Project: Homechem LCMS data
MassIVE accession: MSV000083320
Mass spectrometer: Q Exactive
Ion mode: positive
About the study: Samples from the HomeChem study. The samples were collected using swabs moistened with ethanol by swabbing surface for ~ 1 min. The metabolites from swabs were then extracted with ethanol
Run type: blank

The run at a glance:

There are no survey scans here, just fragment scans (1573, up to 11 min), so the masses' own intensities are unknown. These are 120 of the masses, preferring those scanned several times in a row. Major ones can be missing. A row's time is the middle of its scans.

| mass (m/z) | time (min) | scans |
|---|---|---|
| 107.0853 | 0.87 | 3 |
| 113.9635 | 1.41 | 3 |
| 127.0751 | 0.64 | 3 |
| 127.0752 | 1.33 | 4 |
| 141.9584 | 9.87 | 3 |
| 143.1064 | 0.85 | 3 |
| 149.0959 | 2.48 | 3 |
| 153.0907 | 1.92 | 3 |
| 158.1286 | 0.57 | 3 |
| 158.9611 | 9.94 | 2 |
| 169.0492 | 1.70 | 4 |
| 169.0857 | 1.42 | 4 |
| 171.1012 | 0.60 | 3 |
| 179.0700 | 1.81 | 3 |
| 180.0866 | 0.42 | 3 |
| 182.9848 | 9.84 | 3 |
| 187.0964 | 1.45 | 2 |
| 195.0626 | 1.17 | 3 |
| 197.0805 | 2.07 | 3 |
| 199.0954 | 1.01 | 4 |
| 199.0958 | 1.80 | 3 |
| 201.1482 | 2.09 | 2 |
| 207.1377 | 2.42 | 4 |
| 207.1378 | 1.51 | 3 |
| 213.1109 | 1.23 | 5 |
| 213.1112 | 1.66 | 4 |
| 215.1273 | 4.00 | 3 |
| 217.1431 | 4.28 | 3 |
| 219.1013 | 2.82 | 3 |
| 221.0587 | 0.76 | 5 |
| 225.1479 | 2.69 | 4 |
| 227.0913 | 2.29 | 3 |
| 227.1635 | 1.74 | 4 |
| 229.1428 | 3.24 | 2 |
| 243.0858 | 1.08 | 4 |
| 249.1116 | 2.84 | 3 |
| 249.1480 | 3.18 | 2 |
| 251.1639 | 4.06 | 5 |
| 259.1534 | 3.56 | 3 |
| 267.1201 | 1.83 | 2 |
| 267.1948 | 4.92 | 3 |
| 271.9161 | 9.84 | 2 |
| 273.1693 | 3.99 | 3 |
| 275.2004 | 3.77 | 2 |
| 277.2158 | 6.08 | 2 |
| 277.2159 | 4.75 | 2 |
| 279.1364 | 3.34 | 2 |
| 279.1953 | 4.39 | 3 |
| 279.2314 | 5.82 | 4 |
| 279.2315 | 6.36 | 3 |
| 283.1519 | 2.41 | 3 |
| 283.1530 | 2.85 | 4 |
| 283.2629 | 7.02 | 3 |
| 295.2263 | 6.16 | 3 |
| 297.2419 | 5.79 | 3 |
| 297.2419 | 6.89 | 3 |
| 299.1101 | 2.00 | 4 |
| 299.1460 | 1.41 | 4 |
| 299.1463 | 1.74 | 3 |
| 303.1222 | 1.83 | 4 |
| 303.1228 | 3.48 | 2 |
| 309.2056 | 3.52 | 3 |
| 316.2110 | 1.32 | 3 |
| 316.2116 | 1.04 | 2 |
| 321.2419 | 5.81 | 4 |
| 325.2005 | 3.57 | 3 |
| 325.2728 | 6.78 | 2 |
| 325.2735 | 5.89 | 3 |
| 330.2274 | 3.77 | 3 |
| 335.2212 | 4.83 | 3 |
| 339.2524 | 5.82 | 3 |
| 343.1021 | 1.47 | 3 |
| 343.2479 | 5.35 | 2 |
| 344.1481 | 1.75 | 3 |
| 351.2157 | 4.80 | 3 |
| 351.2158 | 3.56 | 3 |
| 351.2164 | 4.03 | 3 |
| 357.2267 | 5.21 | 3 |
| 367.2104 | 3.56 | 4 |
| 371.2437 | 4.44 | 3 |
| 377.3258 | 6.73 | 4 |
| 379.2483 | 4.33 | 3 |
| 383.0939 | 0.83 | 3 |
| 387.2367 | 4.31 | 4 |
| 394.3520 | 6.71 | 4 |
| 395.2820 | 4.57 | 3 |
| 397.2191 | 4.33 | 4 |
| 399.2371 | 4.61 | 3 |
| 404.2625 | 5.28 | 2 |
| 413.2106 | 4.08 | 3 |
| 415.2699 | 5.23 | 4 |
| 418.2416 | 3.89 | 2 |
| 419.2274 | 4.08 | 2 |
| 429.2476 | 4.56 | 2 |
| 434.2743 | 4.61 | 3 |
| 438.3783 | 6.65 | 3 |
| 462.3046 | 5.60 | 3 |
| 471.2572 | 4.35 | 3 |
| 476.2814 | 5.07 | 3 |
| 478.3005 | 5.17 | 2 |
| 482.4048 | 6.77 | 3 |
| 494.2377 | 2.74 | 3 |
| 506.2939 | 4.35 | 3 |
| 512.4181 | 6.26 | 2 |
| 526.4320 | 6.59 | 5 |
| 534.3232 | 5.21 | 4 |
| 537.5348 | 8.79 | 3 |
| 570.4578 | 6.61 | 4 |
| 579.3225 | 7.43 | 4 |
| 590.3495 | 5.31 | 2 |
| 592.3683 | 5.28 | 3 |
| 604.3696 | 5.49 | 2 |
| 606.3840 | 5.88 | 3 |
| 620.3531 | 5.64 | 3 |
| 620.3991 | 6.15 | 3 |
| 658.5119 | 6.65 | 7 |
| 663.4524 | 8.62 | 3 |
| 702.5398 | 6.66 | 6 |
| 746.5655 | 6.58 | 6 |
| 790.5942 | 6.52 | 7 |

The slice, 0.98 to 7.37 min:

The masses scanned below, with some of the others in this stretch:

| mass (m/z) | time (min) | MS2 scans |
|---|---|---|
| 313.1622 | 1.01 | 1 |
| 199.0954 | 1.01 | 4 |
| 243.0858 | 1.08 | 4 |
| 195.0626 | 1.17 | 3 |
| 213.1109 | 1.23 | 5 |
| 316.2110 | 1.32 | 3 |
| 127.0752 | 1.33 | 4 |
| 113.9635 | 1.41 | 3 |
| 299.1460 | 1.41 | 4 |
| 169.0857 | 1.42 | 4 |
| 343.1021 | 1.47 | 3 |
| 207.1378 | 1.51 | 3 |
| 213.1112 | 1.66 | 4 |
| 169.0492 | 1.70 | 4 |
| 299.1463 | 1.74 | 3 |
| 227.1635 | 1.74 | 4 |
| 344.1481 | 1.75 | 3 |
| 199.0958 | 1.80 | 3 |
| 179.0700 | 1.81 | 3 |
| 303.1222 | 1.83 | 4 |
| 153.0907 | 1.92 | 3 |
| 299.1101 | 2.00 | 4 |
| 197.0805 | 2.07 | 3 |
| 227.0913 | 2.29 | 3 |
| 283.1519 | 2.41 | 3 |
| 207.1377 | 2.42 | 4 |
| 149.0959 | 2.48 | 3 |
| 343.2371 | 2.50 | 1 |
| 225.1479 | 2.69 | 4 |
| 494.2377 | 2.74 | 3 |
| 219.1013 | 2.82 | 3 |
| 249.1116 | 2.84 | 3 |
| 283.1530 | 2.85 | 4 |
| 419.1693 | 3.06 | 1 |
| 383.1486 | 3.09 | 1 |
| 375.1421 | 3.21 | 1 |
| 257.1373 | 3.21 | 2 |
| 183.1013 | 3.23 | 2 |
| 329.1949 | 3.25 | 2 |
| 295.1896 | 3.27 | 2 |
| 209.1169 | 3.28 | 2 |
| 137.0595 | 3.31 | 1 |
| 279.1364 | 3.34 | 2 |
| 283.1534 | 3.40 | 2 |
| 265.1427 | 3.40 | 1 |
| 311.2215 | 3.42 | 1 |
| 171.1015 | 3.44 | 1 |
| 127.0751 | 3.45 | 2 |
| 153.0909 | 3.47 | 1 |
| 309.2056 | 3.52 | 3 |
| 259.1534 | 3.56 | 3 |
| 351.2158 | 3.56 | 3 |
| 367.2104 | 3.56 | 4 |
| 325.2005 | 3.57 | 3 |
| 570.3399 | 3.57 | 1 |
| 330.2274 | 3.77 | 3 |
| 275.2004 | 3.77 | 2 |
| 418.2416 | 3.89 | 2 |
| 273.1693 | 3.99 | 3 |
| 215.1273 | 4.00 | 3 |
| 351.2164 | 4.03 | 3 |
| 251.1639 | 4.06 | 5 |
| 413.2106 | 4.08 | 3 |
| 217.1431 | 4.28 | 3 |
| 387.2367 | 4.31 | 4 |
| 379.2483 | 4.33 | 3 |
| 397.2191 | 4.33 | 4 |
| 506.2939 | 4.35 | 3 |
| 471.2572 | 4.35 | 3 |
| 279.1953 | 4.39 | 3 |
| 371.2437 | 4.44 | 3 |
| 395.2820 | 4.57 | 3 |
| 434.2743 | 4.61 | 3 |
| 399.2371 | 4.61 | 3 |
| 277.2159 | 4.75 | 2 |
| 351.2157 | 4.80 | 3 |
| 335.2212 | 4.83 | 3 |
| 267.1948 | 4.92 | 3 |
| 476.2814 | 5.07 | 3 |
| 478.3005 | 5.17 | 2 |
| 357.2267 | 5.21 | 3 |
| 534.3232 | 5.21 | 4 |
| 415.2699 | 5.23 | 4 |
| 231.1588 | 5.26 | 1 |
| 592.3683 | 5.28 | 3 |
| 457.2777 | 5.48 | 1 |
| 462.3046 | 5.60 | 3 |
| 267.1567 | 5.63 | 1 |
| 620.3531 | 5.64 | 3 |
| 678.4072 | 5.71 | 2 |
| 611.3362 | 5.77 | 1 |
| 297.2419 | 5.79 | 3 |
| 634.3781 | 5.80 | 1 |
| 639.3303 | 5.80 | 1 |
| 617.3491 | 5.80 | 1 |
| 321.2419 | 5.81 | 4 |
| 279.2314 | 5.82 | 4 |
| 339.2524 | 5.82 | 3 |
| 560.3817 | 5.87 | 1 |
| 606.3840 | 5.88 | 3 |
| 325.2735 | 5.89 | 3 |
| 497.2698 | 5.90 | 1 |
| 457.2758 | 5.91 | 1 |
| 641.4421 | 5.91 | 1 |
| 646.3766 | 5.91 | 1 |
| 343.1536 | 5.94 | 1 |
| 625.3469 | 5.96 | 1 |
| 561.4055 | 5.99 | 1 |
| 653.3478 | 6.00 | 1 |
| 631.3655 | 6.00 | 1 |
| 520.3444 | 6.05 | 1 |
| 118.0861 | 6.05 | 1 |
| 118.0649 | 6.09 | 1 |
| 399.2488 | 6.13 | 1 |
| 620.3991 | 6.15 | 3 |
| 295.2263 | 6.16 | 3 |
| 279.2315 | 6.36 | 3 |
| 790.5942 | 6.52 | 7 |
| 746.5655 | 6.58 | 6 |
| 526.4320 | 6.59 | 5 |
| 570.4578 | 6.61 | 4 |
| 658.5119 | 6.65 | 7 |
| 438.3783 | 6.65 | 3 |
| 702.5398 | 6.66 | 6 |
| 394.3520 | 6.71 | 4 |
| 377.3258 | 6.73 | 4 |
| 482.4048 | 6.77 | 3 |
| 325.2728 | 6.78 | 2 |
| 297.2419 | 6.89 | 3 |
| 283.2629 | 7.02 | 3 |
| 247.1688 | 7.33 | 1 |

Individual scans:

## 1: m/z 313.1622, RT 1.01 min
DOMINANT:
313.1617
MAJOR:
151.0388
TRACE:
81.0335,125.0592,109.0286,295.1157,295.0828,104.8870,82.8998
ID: C14H26NaO6+; most likely C14H26O6 as [M+Na]+. No structure assigned.
Annotated peaks:
313.1617 C14H26NaO6+ precursor
151.0388 C8H7O3+
125.0592 C7H9O2+
109.0286 C6H5O2+
81.0335 C5H5O+

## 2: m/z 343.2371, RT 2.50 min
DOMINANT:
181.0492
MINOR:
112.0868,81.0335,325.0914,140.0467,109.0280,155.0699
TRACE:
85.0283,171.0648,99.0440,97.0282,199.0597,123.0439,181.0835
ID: Fragments with one fitting formula: 112.0868 C5H10N3+, 109.0280 C6H5O2+, 81.0335 C5H5O+. No formula scored well. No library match.

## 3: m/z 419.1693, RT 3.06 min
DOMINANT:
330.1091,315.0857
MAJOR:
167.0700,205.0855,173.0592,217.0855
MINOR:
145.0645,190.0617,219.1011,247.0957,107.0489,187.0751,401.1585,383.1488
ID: Tentative: syringaresinol (C22H26O8, [M+H]+), COc1cc(C2OCC3C(c4cc(OC)c(O)c(OC)c4)OCC23)cc(OC)c1O, or a close isomer.
Annotated peaks:
383.1488 C22H23O6+
330.1091 C18H18O6+•
315.0857 C17H15O6+
217.0855 C13H13O3+
205.0855 C12H13O3+
190.0617 C11H10O3+•
187.0751 C12H11O2+
173.0592 C11H9O2+
167.0700 C9H11O3+
145.0645 C10H9O+

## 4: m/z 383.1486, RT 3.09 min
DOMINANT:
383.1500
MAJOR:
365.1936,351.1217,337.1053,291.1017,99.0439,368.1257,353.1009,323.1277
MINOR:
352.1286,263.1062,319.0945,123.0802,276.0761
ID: Elutes with scan 3, and the two masses fit one molecule, C22H26O8, as [M+H]+ there and [M+H-2H2O]+ here. So this ion is probably C22H23O6+.
Annotated peaks:
383.1500 C22H23O6+ precursor
368.1257 C21H20O6+•
353.1009 C20H17O6+
352.1286 C21H20O5+•
351.1217 C21H19O5+
337.1053 C20H17O5+
323.1277 C20H19O4+
291.1017 C19H15O3+
263.1062 C18H15O2+
99.0439 C5H7O2+

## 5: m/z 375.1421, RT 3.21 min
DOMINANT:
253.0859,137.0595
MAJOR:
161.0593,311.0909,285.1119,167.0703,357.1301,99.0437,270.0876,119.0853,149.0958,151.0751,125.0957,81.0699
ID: C20H23O7+; most likely C20H22O7 as [M+H]+. No structure assigned.
Annotated peaks:
311.0909 C18H15O5+
285.1119 C17H17O4+
270.0876 C16H14O4+•
253.0859 C16H13O3+
167.0703 C9H11O3+
161.0593 C10H9O2+
151.0751 C9H11O2+
149.0958 C10H13O+
137.0595 C8H9O2+
119.0853 C9H11+
99.0437 C5H7O2+
81.0699 C6H9+

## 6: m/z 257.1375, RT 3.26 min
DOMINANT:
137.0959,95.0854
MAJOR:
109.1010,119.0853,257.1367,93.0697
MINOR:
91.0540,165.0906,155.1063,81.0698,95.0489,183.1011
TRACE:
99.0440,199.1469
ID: Composition C13H21O5+; not identified further.
Annotated peaks:
257.1367 C13H21O5+ precursor
183.1011 C10H15O3+
165.0906 C10H13O2+
155.1063 C9H15O2+
137.0959 C9H13O+
119.0853 C9H11+
109.1010 C8H13+
99.0440 C5H7O2+
95.0854 C7H11+
95.0489 C6H7O+
93.0697 C7H9+
91.0540 C7H7+
81.0698 C6H9+

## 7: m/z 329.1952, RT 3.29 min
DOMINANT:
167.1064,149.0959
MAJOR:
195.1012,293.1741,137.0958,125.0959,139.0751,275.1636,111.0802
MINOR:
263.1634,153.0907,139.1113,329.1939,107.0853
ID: Composition C17H29O6+; not identified further.
Annotated peaks:
329.1939 C17H29O6+ precursor
293.1741 C17H25O4+
275.1636 C17H23O3+
263.1634 C16H23O3+
195.1012 C11H15O3+
167.1064 C10H15O2+
153.0907 C9H13O2+
149.0959 C10H13O+
139.1113 C9H15O+
139.0751 C8H11O2+
137.0958 C9H13O+
111.0802 C7H11O+
107.0853 C8H11+

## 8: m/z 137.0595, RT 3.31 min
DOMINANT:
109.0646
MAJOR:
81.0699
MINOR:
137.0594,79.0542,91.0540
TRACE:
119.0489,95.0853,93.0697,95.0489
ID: Composition C8H9O2+; not identified further.
Annotated peaks:
137.0594 C8H9O2+ precursor
119.0489 C8H7O+
109.0646 C7H9O+
91.0540 C7H7+
81.0699 C6H9+
79.0542 C6H7+

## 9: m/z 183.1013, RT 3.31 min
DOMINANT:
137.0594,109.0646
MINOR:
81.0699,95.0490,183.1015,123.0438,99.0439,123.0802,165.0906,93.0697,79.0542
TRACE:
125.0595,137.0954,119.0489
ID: Composition C10H15O3+; not identified further.
Annotated peaks:
183.1015 C10H15O3+ precursor
165.0906 C10H13O2+
137.0954 C9H13O+
137.0594 C8H9O2+
125.0595 C7H9O2+
123.0438 C7H7O2+
109.0646 C7H9O+
99.0439 C5H7O2+
95.0490 C6H7O+
93.0697 C7H9+
81.0699 C6H9+
79.0542 C6H7+

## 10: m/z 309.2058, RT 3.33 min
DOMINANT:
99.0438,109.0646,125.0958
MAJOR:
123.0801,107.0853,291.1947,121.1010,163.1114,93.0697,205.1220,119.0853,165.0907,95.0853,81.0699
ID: Composition C18H29O4+; not identified further.
Annotated peaks:
291.1947 C18H27O3+
205.1220 C13H17O2+
165.0907 C10H13O2+
163.1114 C11H15O+
119.0853 C9H11+
109.0646 C7H9O+
107.0853 C8H11+
99.0438 C5H7O2+
95.0853 C7H11+
93.0697 C7H9+
81.0699 C6H9+

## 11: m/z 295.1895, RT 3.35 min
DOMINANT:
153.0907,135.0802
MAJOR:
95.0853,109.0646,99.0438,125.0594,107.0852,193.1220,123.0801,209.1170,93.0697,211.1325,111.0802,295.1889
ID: C17H27O4+; most likely C17H26O4 as [M+H]+. No structure assigned.
Annotated peaks:
295.1889 C17H27O4+ precursor
211.1325 C12H19O3+
209.1170 C12H17O3+
193.1220 C12H17O2+
153.0907 C9H13O2+
125.0594 C7H9O2+
111.0802 C7H11O+
109.0646 C7H9O+
107.0852 C8H11+
99.0438 C5H7O2+
95.0853 C7H11+
93.0697 C7H9+

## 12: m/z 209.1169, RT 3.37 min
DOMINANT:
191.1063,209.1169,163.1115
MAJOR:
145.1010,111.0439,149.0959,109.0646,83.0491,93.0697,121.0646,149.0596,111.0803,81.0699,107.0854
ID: Composition C12H17O3+; not identified further.
Annotated peaks:
209.1169 C12H17O3+ precursor
191.1063 C12H15O2+
163.1115 C11H15O+
149.0959 C10H13O+
149.0596 C9H9O2+
145.1010 C11H13+
121.0646 C8H9O+
111.0803 C7H11O+
111.0439 C6H7O2+
109.0646 C7H9O+
107.0854 C8H11+
93.0697 C7H9+
83.0491 C5H7O+
81.0699 C6H9+

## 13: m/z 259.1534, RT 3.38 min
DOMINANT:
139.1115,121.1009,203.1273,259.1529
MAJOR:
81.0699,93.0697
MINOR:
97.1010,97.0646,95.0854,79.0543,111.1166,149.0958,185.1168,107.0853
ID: Tentative composition C13H23O5+.
Annotated peaks:
259.1529 C13H23O5+ precursor
203.1273 C10H19O4+
185.1168 C10H17O3+
149.0958 C10H13O+
139.1115 C9H15O+
111.1166 C8H15+
107.0853 C8H11+
97.1010 C7H13+
97.0646 C6H9O+
95.0854 C7H11+
93.0697 C7H9+
81.0699 C6H9+
79.0543 C6H7+
Chance of each structure for C13H22O5 [M+H]+:
10-(oxiran-2-ylmethoxy)-10-oxodecanoic acid, O=C(O)CCCCCCCCC(=O)OCC1CO1, p=25%
not listed, p=75%

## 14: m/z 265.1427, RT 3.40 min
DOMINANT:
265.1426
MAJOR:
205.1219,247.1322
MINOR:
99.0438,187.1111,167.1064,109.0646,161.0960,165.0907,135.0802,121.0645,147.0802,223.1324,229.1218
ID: Composition C15H21O4+; not identified further.
Annotated peaks:
265.1426 C15H21O4+ precursor
247.1322 C15H19O3+
229.1218 C15H17O2+
223.1324 C13H19O3+
205.1219 C13H17O2+
187.1111 C13H15O+
167.1064 C10H15O2+
165.0907 C10H13O2+
161.0960 C11H13O+
147.0802 C10H11O+
121.0645 C8H9O+
109.0646 C7H9O+
99.0438 C5H7O2+

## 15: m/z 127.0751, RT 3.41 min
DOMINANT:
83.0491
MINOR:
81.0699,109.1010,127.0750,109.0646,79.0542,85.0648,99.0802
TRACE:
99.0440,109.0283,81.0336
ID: Composition C7H11O2+; not identified further.
Annotated peaks:
127.0750 C7H11O2+ precursor
109.0646 C7H9O+
99.0802 C6H11O+
99.0440 C5H7O2+
85.0648 C5H9O+
83.0491 C5H7O+
81.0699 C6H9+
79.0542 C6H7+

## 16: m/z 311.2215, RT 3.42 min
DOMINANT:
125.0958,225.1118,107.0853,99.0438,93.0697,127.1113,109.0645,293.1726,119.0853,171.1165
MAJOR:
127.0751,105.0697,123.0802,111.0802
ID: Composition C18H31O4+; not identified further.
Annotated peaks:
225.1118 C12H17O4+
171.1165 C13H15+
127.1113 C8H15O+
127.0751 C7H11O2+
119.0853 C9H11+
111.0802 C7H11O+
109.0645 C7H9O+
107.0853 C8H11+
105.0697 C8H9+
99.0438 C5H7O2+
93.0697 C7H9+

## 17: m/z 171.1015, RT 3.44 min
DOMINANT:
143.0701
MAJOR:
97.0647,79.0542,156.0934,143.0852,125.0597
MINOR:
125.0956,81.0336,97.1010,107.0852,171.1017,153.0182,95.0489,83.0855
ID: Composition C9H15O3+; not identified further.
Annotated peaks:
171.1017 C9H15O3+ precursor
143.0701 C7H11O3+
125.0597 C7H9O2+
107.0852 C8H11+
97.1010 C7H13+
97.0647 C6H9O+
95.0489 C6H7O+
83.0855 C6H11+
81.0336 C5H5O+
79.0542 C6H7+

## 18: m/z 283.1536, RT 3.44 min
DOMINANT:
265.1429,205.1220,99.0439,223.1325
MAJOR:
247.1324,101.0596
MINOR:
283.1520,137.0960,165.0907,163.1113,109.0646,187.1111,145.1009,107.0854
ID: Composition C15H23O5+; not identified further.
Annotated peaks:
283.1520 C15H23O5+ precursor
265.1429 C15H21O4+
247.1324 C15H19O3+
223.1325 C13H19O3+
205.1220 C13H17O2+
187.1111 C13H15O+
165.0907 C10H13O2+
163.1113 C11H15O+
145.1009 C11H13+
137.0960 C9H13O+
109.0646 C7H9O+
107.0854 C8H11+
101.0596 C5H9O2+
99.0439 C5H7O2+

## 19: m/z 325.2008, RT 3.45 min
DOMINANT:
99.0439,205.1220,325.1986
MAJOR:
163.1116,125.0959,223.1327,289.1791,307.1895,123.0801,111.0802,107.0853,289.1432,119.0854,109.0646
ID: Tentative composition C18H29O5+.
Annotated peaks:
325.1986 C18H29O5+ precursor
307.1895 C18H27O4+
289.1791 C18H25O3+
223.1327 C13H19O3+
205.1220 C13H17O2+
163.1116 C11H15O+
119.0854 C9H11+
111.0802 C7H11O+
109.0646 C7H9O+
107.0853 C8H11+
99.0439 C5H7O2+

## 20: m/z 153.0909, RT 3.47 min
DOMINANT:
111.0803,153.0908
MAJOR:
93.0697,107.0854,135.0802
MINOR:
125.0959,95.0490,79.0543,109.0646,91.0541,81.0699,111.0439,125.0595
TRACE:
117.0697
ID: Composition C9H13O2+; not identified further.
Annotated peaks:
153.0908 C9H13O2+ precursor
125.0595 C7H9O2+
111.0803 C7H11O+
111.0439 C6H7O2+
109.0646 C7H9O+
107.0854 C8H11+
95.0490 C6H7O+
93.0697 C7H9+
91.0541 C7H7+
81.0699 C6H9+
79.0543 C6H7+

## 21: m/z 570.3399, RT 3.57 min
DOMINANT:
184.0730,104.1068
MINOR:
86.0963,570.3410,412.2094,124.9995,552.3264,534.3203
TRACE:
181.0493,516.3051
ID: A weak lead: LPC 18:1;O3, C26H52NO10P, [M+H]+.
Annotated peaks:
570.3410 C26H53NO10P+ precursor
552.3264 C26H51NO9P+
534.3203 C26H49NO8P+
412.2094 C17H35NO8P+
184.0730 C5H15NO4P+
124.9995 C2H6O4P+
104.1068 C5H14NO+
86.0963 C5H12N+

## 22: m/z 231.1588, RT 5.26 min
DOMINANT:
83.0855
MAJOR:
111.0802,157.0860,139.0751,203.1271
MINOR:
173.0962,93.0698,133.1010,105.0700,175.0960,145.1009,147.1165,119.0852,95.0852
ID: [M+H]+ of C12H22O4; a weak lead is Diethyl suberate, CCOC(=O)CCCCCCC(=O)OCC or something close to it.
Annotated peaks:
203.1271 C10H19O4+
175.0960 C8H15O4+
157.0860 C8H13O3+
147.1165 C11H15+
145.1009 C11H13+
133.1010 C10H13+
119.0852 C9H11+
111.0802 C7H11O+
105.0700 C8H9+
95.0852 C7H11+
93.0698 C7H9+
83.0855 C6H11+
Chance of each structure for C12H22O4 [M+H]+:
Diethyl suberate, CCOC(=O)CCCCCCC(=O)OCC, p=32%
not listed, p=68%

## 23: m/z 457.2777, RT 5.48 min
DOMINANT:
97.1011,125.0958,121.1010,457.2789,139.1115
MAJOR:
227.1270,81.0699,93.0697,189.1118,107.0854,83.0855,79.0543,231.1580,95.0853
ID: Tentative composition C24H41O8+.
Annotated peaks:
457.2789 C24H41O8+ precursor
231.1580 C12H23O4+
227.1270 C12H19O4+
189.1118 C9H17O4+
139.1115 C9H15O+
107.0854 C8H11+
97.1011 C7H13+
95.0853 C7H11+
93.0697 C7H9+
83.0855 C6H11+
81.0699 C6H9+
79.0543 C6H7+

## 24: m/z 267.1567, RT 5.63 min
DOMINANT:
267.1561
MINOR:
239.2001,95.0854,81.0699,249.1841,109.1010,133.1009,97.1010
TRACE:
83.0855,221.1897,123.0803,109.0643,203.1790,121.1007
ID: Composition C13H24NaO4+; not identified further. This ion alone may not settle the call.
Annotated peaks:
267.1561 C13H24NaO4+ precursor
133.1009 C10H13+
109.1010 C8H13+
109.0643 C7H9O+
97.1010 C7H13+
95.0854 C7H11+
83.0855 C6H11+
81.0699 C6H9+

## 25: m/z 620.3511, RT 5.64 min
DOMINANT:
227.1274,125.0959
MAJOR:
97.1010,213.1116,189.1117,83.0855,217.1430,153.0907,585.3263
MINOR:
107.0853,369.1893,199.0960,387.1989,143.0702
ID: Fragments with one fitting formula: 143.0702 C7H11O3+, 107.0853 C8H11+, 97.1010 C7H13+, 83.0855 C6H11+. No formula scored well. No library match.

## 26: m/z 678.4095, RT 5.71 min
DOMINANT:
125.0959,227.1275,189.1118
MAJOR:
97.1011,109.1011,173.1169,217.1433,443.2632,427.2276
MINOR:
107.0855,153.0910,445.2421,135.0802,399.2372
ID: Fragments with one fitting formula: 173.1169 C9H17O3+, 109.1011 C8H13+, 107.0855 C8H11+, 97.1011 C7H13+. No formula scored well. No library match.

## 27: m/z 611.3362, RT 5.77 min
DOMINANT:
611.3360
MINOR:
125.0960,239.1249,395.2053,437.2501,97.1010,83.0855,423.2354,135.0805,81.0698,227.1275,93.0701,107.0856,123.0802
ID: C30H52NaO11+; most likely C30H52O11 as [M+Na]+. No structure assigned. This ion alone may not settle the call.
Annotated peaks:
611.3360 C30H52NaO11+ precursor
437.2501 C22H38NaO7+
395.2053 C21H31O7+
239.1249 C11H20NaO4+
227.1275 C12H19O4+
107.0856 C8H11+
97.1010 C7H13+
93.0701 C7H9+
83.0855 C6H11+
81.0698 C6H9+

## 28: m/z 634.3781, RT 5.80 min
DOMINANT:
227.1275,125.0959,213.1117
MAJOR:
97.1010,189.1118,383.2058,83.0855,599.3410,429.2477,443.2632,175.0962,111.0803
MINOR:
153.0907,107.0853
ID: C31H56NO12+; most likely C31H52O12 as [M+NH4]+. No structure assigned.
Annotated peaks:
599.3410 C31H51O11+
443.2632 C23H39O8+
429.2477 C22H37O8+
383.2058 C20H31O7+
227.1275 C12H19O4+
213.1117 C11H17O4+
189.1118 C9H17O4+
175.0962 C8H15O4+
153.0907 C9H13O2+
111.0803 C7H11O+
107.0853 C8H11+
97.1010 C7H13+
83.0855 C6H11+

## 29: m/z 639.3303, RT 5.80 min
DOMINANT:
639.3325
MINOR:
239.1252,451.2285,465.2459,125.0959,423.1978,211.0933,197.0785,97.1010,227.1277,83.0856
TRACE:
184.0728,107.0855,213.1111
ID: Fragments with one fitting formula: 107.0855 C8H11+, 97.1010 C7H13+, 83.0856 C6H11+. No formula scored well. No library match.

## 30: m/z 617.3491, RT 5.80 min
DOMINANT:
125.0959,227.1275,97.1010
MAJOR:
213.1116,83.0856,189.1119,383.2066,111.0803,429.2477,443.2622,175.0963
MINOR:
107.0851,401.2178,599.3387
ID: Elutes with scan 28, and together they fit one molecule, C31H52O12, as [M+NH4]+ there and [M+H]+ here. That would make the ion C31H53O12+.
Annotated peaks:
443.2622 C23H39O8+
429.2477 C22H37O8+
401.2178 C20H33O8+
383.2066 C20H31O7+
227.1275 C12H19O4+
213.1116 C11H17O4+
189.1119 C9H17O4+
175.0963 C8H15O4+
111.0803 C7H11O+
107.0851 C8H11+
97.1010 C7H13+
83.0856 C6H11+

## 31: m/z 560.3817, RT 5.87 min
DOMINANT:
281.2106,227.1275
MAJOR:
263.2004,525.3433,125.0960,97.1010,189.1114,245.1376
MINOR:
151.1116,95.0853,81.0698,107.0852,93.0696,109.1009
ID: Losses from the precursor: H2O + NH3 to 525.3433. Fragments with one fitting formula: 151.1116 C10H15O+, 109.1009 C8H13+, 107.0852 C8H11+, 97.1010 C7H13+, 95.0853 C7H11+, 93.0696 C7H9+, 81.0698 C6H9+. No formula scored well. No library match.

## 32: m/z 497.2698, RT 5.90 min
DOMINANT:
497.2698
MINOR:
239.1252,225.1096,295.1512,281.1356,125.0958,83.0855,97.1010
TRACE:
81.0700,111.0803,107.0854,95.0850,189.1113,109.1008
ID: C24H42NaO9+; most likely C24H42O9 as [M+Na]+. No structure assigned.
Annotated peaks:
497.2698 C24H42NaO9+ precursor
295.1512 C14H24NaO5+
281.1356 C13H22NaO5+
239.1252 C11H20NaO4+
225.1096 C10H18NaO4+
189.1113 C9H17O4+
111.0803 C7H11O+
109.1008 C8H13+
107.0854 C8H11+
97.1010 C7H13+
95.0850 C7H11+
83.0855 C6H11+
81.0700 C6H9+

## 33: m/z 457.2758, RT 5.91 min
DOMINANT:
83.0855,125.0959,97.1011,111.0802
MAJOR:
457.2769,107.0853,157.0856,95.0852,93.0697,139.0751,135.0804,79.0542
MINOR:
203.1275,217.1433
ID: Appears at about the same time as scan 32, and the two masses fit one molecule, C24H42O9, as [M+Na]+ there and [M+H-H2O]+ here. From this scan alone: [M+Na]+ of C22H42O8; best candidate, uncertain: Bis[2-(2-butoxyethoxy)ethyl] hexandioate, CCCCOCCOCCOC(=O)CCCCC(=O)OCCOCCOCCCC. This ion alone may not settle the call.
Annotated peaks:
457.2769 C22H42NaO8+ precursor
217.1433 C11H21O4+
203.1275 C10H19O4+
157.0856 C8H13O3+
139.0751 C8H11O2+
111.0802 C7H11O+
107.0853 C8H11+
97.1011 C7H13+
95.0852 C7H11+
93.0697 C7H9+
83.0855 C6H11+
79.0542 C6H7+

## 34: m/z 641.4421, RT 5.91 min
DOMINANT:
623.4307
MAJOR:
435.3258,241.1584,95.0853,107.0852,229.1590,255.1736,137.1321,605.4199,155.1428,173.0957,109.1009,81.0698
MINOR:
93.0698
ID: Tentative composition C39H61O7+. This ion alone may not settle the call.
Annotated peaks:
623.4307 C39H59O6+
605.4199 C39H57O5+
435.3258 C30H43O2+
255.1736 C18H23O+
241.1584 C17H21O+
229.1590 C16H21O+
173.0957 C12H13O+
155.1428 C10H19O+
137.1321 C10H17+
109.1009 C8H13+
107.0852 C8H11+
95.0853 C7H11+
93.0698 C7H9+
81.0698 C6H9+

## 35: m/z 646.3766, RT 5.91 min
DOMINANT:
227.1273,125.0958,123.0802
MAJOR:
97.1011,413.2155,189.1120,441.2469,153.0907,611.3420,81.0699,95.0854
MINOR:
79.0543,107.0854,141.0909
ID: C32H56NO12+; most likely C32H52O12 as [M+NH4]+. No structure assigned.
Annotated peaks:
611.3420 C32H51O11+
441.2469 C23H37O8+
413.2155 C21H33O8+
227.1273 C12H19O4+
189.1120 C9H17O4+
153.0907 C9H13O2+
141.0909 C8H13O2+
107.0854 C8H11+
97.1011 C7H13+
95.0854 C7H11+
81.0699 C6H9+
79.0543 C6H7+

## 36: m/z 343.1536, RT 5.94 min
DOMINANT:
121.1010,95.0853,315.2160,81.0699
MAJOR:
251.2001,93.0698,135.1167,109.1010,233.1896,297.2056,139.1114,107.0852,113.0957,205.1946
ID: Tentative composition C20H23O5+. A better scan would help confirm this.
Annotated peaks:
139.1114 C9H15O+
135.1167 C10H15+
113.0957 C7H13O+
109.1010 C8H13+
107.0852 C8H11+
95.0853 C7H11+
93.0698 C7H9+
81.0699 C6H9+

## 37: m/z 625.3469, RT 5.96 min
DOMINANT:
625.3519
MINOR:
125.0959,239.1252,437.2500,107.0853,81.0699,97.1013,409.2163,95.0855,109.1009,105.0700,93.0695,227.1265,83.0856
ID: Fragments with one fitting formula: 109.1009 C8H13+, 107.0853 C8H11+, 105.0700 C8H9+, 97.1013 C7H13+, 95.0855 C7H11+, 93.0695 C7H9+, 83.0856 C6H11+, 81.0699 C6H9+. No formula scored well. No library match.

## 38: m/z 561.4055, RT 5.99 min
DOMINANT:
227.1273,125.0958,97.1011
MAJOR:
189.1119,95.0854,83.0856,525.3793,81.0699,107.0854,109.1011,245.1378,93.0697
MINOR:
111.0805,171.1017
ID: Fragments with one fitting formula: 171.1017 C9H15O3+, 111.0805 C7H11O+, 109.1011 C8H13+, 107.0854 C8H11+, 97.1011 C7H13+, 95.0854 C7H11+, 93.0697 C7H9+, 83.0856 C6H11+, 81.0699 C6H9+. No formula scored well. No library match.

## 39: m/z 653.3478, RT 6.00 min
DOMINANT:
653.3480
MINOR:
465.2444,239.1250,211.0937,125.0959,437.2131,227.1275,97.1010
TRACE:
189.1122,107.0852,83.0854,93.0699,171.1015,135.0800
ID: Tentative composition C32H54NaO12+.
Annotated peaks:
653.3480 C32H54NaO12+ precursor
465.2444 C23H38NaO8+
437.2131 C21H34NaO8+
239.1250 C11H20NaO4+
227.1275 C12H19O4+
211.0937 C9H16NaO4+
189.1122 C9H17O4+
171.1015 C9H15O3+
107.0852 C8H11+
97.1010 C7H13+
93.0699 C7H9+
83.0854 C6H11+
Chance of each structure for C32H54O12 [M+Na]+:
CCOC(=O)CCCCCCCC(=O)OCC(COC(=O)CCCCCCCC(=O)O)OC(=O)CCCCCCCC(=O)O (in silico), p=11%
not listed, p=89%

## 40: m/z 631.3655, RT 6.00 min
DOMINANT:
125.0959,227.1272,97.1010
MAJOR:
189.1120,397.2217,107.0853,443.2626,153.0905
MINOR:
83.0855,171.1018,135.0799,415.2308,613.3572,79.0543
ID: C32H55O12+; most likely C32H54O12 as [M+H]+. No structure assigned.
Annotated peaks:
613.3572 C32H53O11+
443.2626 C23H39O8+
415.2308 C21H35O8+
397.2217 C21H33O7+
227.1272 C12H19O4+
189.1120 C9H17O4+
171.1018 C9H15O3+
153.0905 C9H13O2+
107.0853 C8H11+
97.1010 C7H13+
83.0855 C6H11+
79.0543 C6H7+

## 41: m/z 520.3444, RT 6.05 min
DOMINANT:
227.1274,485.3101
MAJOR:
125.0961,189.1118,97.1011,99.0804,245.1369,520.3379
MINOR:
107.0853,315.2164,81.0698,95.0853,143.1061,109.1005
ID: Tentative composition C26H50NO9+. A better scan would help confirm this.
Annotated peaks:
485.3101 C26H45O8+
315.2164 C17H31O5+
245.1369 C12H21O5+
227.1274 C12H19O4+
189.1118 C9H17O4+
143.1061 C8H15O2+
109.1005 C8H13+
107.0853 C8H11+
99.0804 C6H11O+
97.1011 C7H13+
95.0853 C7H11+
81.0698 C6H9+

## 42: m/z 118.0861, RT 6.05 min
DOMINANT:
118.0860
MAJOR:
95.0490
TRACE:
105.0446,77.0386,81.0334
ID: Tentative composition C5H12NO2+.

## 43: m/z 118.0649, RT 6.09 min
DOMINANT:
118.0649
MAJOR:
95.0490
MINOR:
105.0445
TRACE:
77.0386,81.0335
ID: Tentative composition C8H8N+.

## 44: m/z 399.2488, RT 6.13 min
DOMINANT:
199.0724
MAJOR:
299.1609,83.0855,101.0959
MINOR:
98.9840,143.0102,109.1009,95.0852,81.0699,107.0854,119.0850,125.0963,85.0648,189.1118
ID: Likely Tri(butoxyethyl)phosphate, CCCCOCCOP(=O)(OCCOCCCC)OCCOCCCC (C18H39O7P, [M+H]+). Class: Organic phosphoric acids and derivatives.
Annotated peaks:
299.1609 C12H28O6P+ from *OP(=O)(OCCOCCCC)OCCOCCCC
199.0724 C6H16O5P+
189.1118 C9H17O4+
143.0102 C2H8O5P+
119.0850 C9H11+
109.1009 C8H13+
107.0854 C8H11+
101.0959 C6H13O+ from *CCOCCCC
98.9840 H4O4P+
95.0852 C7H11+
85.0648 C5H9O+
83.0855 C6H11+
81.0699 C6H9+
Chance of each structure for C18H39O7P [M+H]+:
Tri(butoxyethyl)phosphate, CCCCOCCOP(=O)(OCCOCCCC)OCCOCCCC, p=87%
not listed, p=13%

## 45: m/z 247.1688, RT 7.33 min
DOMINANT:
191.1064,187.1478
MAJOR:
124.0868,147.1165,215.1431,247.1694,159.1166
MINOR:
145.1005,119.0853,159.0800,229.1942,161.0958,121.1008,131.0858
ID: Tentative composition C16H23O2+. The call may need more than this one scan.
Annotated peaks:
247.1694 C16H23O2+ precursor
215.1431 C15H19O+
191.1064 C12H15O2+
187.1478 C14H19+
161.0958 C11H13O+
159.1166 C12H15+
159.0800 C11H11O+
147.1165 C11H15+
145.1005 C11H13+
131.0858 C10H11+
119.0853 C9H11+

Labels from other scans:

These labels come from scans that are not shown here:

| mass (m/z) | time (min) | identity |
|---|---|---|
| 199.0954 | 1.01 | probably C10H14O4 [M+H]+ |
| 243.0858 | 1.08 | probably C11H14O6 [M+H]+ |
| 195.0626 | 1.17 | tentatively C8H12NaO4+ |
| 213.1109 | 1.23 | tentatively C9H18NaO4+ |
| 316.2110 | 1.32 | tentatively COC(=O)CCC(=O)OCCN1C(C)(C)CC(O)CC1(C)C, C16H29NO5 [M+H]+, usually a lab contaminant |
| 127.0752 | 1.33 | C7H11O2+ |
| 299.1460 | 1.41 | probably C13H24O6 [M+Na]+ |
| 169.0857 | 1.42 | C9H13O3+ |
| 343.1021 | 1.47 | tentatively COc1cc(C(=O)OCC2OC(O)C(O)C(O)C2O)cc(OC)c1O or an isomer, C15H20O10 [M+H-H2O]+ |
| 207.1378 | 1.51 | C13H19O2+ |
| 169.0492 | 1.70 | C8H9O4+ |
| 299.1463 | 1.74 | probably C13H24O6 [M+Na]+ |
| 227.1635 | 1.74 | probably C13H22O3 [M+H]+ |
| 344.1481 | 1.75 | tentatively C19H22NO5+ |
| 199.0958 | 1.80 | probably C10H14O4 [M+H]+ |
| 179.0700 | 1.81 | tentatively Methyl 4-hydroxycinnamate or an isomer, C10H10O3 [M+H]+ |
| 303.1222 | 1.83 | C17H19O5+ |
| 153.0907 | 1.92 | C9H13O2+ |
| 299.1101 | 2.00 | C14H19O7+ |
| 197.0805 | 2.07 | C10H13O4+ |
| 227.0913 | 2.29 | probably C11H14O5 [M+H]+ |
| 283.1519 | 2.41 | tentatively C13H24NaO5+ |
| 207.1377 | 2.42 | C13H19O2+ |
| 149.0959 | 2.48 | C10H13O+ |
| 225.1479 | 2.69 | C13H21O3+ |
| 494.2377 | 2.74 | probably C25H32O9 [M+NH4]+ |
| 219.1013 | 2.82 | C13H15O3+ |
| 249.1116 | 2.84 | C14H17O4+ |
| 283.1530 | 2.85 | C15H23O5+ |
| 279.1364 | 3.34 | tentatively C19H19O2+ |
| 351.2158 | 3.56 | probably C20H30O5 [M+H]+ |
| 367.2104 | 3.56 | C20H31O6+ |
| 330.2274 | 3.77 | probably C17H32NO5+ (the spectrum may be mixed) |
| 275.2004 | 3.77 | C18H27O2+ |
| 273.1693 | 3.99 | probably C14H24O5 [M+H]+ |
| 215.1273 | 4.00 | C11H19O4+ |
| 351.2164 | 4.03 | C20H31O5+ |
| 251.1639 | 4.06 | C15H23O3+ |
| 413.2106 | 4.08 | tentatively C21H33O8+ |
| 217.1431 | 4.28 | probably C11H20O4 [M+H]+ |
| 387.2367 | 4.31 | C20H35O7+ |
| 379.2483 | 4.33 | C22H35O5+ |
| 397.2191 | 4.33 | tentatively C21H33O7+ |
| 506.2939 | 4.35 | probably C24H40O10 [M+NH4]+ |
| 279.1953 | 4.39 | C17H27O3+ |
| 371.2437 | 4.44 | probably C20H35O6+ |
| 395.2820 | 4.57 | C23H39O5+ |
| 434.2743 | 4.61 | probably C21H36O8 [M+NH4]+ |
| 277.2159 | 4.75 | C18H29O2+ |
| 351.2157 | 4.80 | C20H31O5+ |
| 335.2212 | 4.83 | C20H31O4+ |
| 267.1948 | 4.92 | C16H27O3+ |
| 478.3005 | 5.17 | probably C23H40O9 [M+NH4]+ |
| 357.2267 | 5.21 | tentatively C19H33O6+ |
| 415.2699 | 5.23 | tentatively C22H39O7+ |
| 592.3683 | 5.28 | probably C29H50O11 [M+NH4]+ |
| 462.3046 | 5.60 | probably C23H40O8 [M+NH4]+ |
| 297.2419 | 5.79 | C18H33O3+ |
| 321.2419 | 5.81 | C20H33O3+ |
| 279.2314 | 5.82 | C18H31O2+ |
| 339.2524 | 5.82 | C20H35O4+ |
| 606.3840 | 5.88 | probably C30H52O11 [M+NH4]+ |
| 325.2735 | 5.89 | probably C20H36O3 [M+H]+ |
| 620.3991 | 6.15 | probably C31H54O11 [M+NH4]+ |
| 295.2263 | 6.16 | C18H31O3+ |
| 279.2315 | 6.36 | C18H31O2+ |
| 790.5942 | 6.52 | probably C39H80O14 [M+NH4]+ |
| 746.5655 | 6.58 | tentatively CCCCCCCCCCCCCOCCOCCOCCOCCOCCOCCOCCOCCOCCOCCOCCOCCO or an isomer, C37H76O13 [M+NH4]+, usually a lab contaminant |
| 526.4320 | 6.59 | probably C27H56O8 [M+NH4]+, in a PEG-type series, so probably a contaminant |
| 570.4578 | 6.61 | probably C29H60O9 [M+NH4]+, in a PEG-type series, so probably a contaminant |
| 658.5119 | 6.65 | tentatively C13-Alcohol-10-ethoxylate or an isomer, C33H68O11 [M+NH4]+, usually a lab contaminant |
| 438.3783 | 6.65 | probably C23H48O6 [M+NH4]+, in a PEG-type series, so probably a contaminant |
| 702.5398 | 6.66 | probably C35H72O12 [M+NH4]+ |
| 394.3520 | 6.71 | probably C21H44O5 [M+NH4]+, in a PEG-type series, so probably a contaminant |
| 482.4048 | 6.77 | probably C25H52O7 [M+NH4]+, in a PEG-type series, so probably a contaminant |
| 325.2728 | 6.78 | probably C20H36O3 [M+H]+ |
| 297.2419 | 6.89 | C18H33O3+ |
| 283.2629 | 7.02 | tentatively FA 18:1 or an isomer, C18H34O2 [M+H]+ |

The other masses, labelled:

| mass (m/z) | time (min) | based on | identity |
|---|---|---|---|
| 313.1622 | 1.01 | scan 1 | probably C14H26O6 [M+Na]+ |
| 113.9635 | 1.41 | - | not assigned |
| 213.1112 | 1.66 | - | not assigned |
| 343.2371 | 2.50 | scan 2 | not assigned |
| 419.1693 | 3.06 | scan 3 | tentatively syringaresinol or an isomer, C22H26O8 [M+H]+ |
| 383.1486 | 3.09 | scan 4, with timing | probably [M+H-2H2O]+ of the molecule that gives 419.1693 (tentatively syringaresinol or an isomer) |
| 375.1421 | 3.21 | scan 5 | probably C20H22O7 [M+H]+ |
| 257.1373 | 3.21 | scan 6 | C13H21O5+ |
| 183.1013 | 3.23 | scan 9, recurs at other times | C10H15O3+ (perhaps background, or a peak's tail) |
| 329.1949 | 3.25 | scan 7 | C17H29O6+ |
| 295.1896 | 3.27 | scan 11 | probably C17H26O4 [M+H]+ |
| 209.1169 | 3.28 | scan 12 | C12H17O3+ |
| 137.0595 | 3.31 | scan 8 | C8H9O2+ |
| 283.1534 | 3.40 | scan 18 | C15H23O5+ |
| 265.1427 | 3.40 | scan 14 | C15H21O4+ |
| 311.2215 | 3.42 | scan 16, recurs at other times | C18H31O4+ (perhaps background, or a peak's tail) |
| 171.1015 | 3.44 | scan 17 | C9H15O3+ |
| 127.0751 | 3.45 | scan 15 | C7H11O2+ |
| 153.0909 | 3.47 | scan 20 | C9H13O2+ |
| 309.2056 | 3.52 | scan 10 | C18H29O4+ |
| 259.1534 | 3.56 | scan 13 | tentatively C13H23O5+ |
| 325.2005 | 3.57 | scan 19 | tentatively C18H29O5+ |
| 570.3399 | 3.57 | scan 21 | tentatively LPC 18:1;O3, C26H52NO10P [M+H]+ |
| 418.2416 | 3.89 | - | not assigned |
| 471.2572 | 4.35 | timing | probably [M+H-H2O]+ of the molecule that gives 506.2939 (C24H40O10) |
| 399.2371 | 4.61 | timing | probably [M+H-H2O]+ of the molecule that gives 434.2743 (C21H36O8) |
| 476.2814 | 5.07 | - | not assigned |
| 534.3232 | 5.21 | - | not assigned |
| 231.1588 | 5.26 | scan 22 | tentatively Diethyl suberate or an isomer, C12H22O4 [M+H]+ |
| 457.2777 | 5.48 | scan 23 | tentatively C24H41O8+ |
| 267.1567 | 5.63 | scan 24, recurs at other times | probably C13H24NaO4+ (perhaps background, or a peak's tail) |
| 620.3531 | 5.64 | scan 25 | not assigned |
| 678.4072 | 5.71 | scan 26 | not assigned |
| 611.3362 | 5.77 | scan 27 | probably C30H52O11 [M+Na]+ |
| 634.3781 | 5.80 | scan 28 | probably C31H52O12 [M+NH4]+ |
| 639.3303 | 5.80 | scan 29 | not assigned |
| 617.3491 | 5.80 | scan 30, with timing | probably [M+H]+ of the molecule that gives 634.3781 (C31H52O12) |
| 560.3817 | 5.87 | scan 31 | not assigned |
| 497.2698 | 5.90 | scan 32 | probably C24H42O9 [M+Na]+ |
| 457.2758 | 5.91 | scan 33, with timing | tentatively Bis[2-(2-butoxyethoxy)ethyl] hexandioate, C22H42O8 [M+Na]+, usually a lab contaminant, though it may just be [M+H-H2O]+ of the molecule that gives 497.2698 (C24H42O9) |
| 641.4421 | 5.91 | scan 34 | tentatively C39H61O7+ |
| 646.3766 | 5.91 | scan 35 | probably C32H52O12 [M+NH4]+ |
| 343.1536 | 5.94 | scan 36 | tentatively C20H23O5+ |
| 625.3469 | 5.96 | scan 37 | not assigned |
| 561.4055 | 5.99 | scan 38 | not assigned |
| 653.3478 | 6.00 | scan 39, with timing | probably [M+Na]+ of the molecule that gives 631.3655 (C32H54O12) |
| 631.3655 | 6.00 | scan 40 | probably C32H54O12 [M+H]+ |
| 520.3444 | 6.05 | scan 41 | tentatively C26H50NO9+ |
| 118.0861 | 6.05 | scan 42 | tentatively C5H12NO2+ |
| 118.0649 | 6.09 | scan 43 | tentatively C8H8N+ |
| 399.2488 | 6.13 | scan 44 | likely Tri(butoxyethyl)phosphate, C18H39O7P [M+H]+, usually a lab contaminant |
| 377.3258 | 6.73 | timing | probably [M+H]+ of the molecule that gives 394.3520 (C21H44O5), in a PEG-type series, so probably a contaminant |
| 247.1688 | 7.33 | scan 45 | tentatively C16H23O2+ |

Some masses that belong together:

- At 3.06 min, 2 masses probably come from one molecule, tentatively syringaresinol or an isomer (C22H26O8): 419.1693 [M+H]+ and 383.1486 [M+H-2H2O]+.
- At 4.35 min, 2 masses probably come from one molecule, C24H40O10: 506.2939 [M+NH4]+ and 471.2572 [M+H-H2O]+.
- At 4.61 min, 2 masses probably come from one molecule, C21H36O8: 434.2743 [M+NH4]+ and 399.2371 [M+H-H2O]+.
- At 5.80 min, 2 masses probably come from one molecule, C31H52O12: 634.3781 [M+NH4]+ and 617.3491 [M+H]+.
- At 6.00 min, 2 masses probably come from one molecule, C32H54O12: 631.3655 [M+H]+ and 653.3478 [M+Na]+.
- At 6.71 min, 2 masses probably come from one molecule, C21H44O5, in a PEG-type series, so probably a contaminant: 394.3520 [M+NH4]+ and 377.3258 [M+H]+.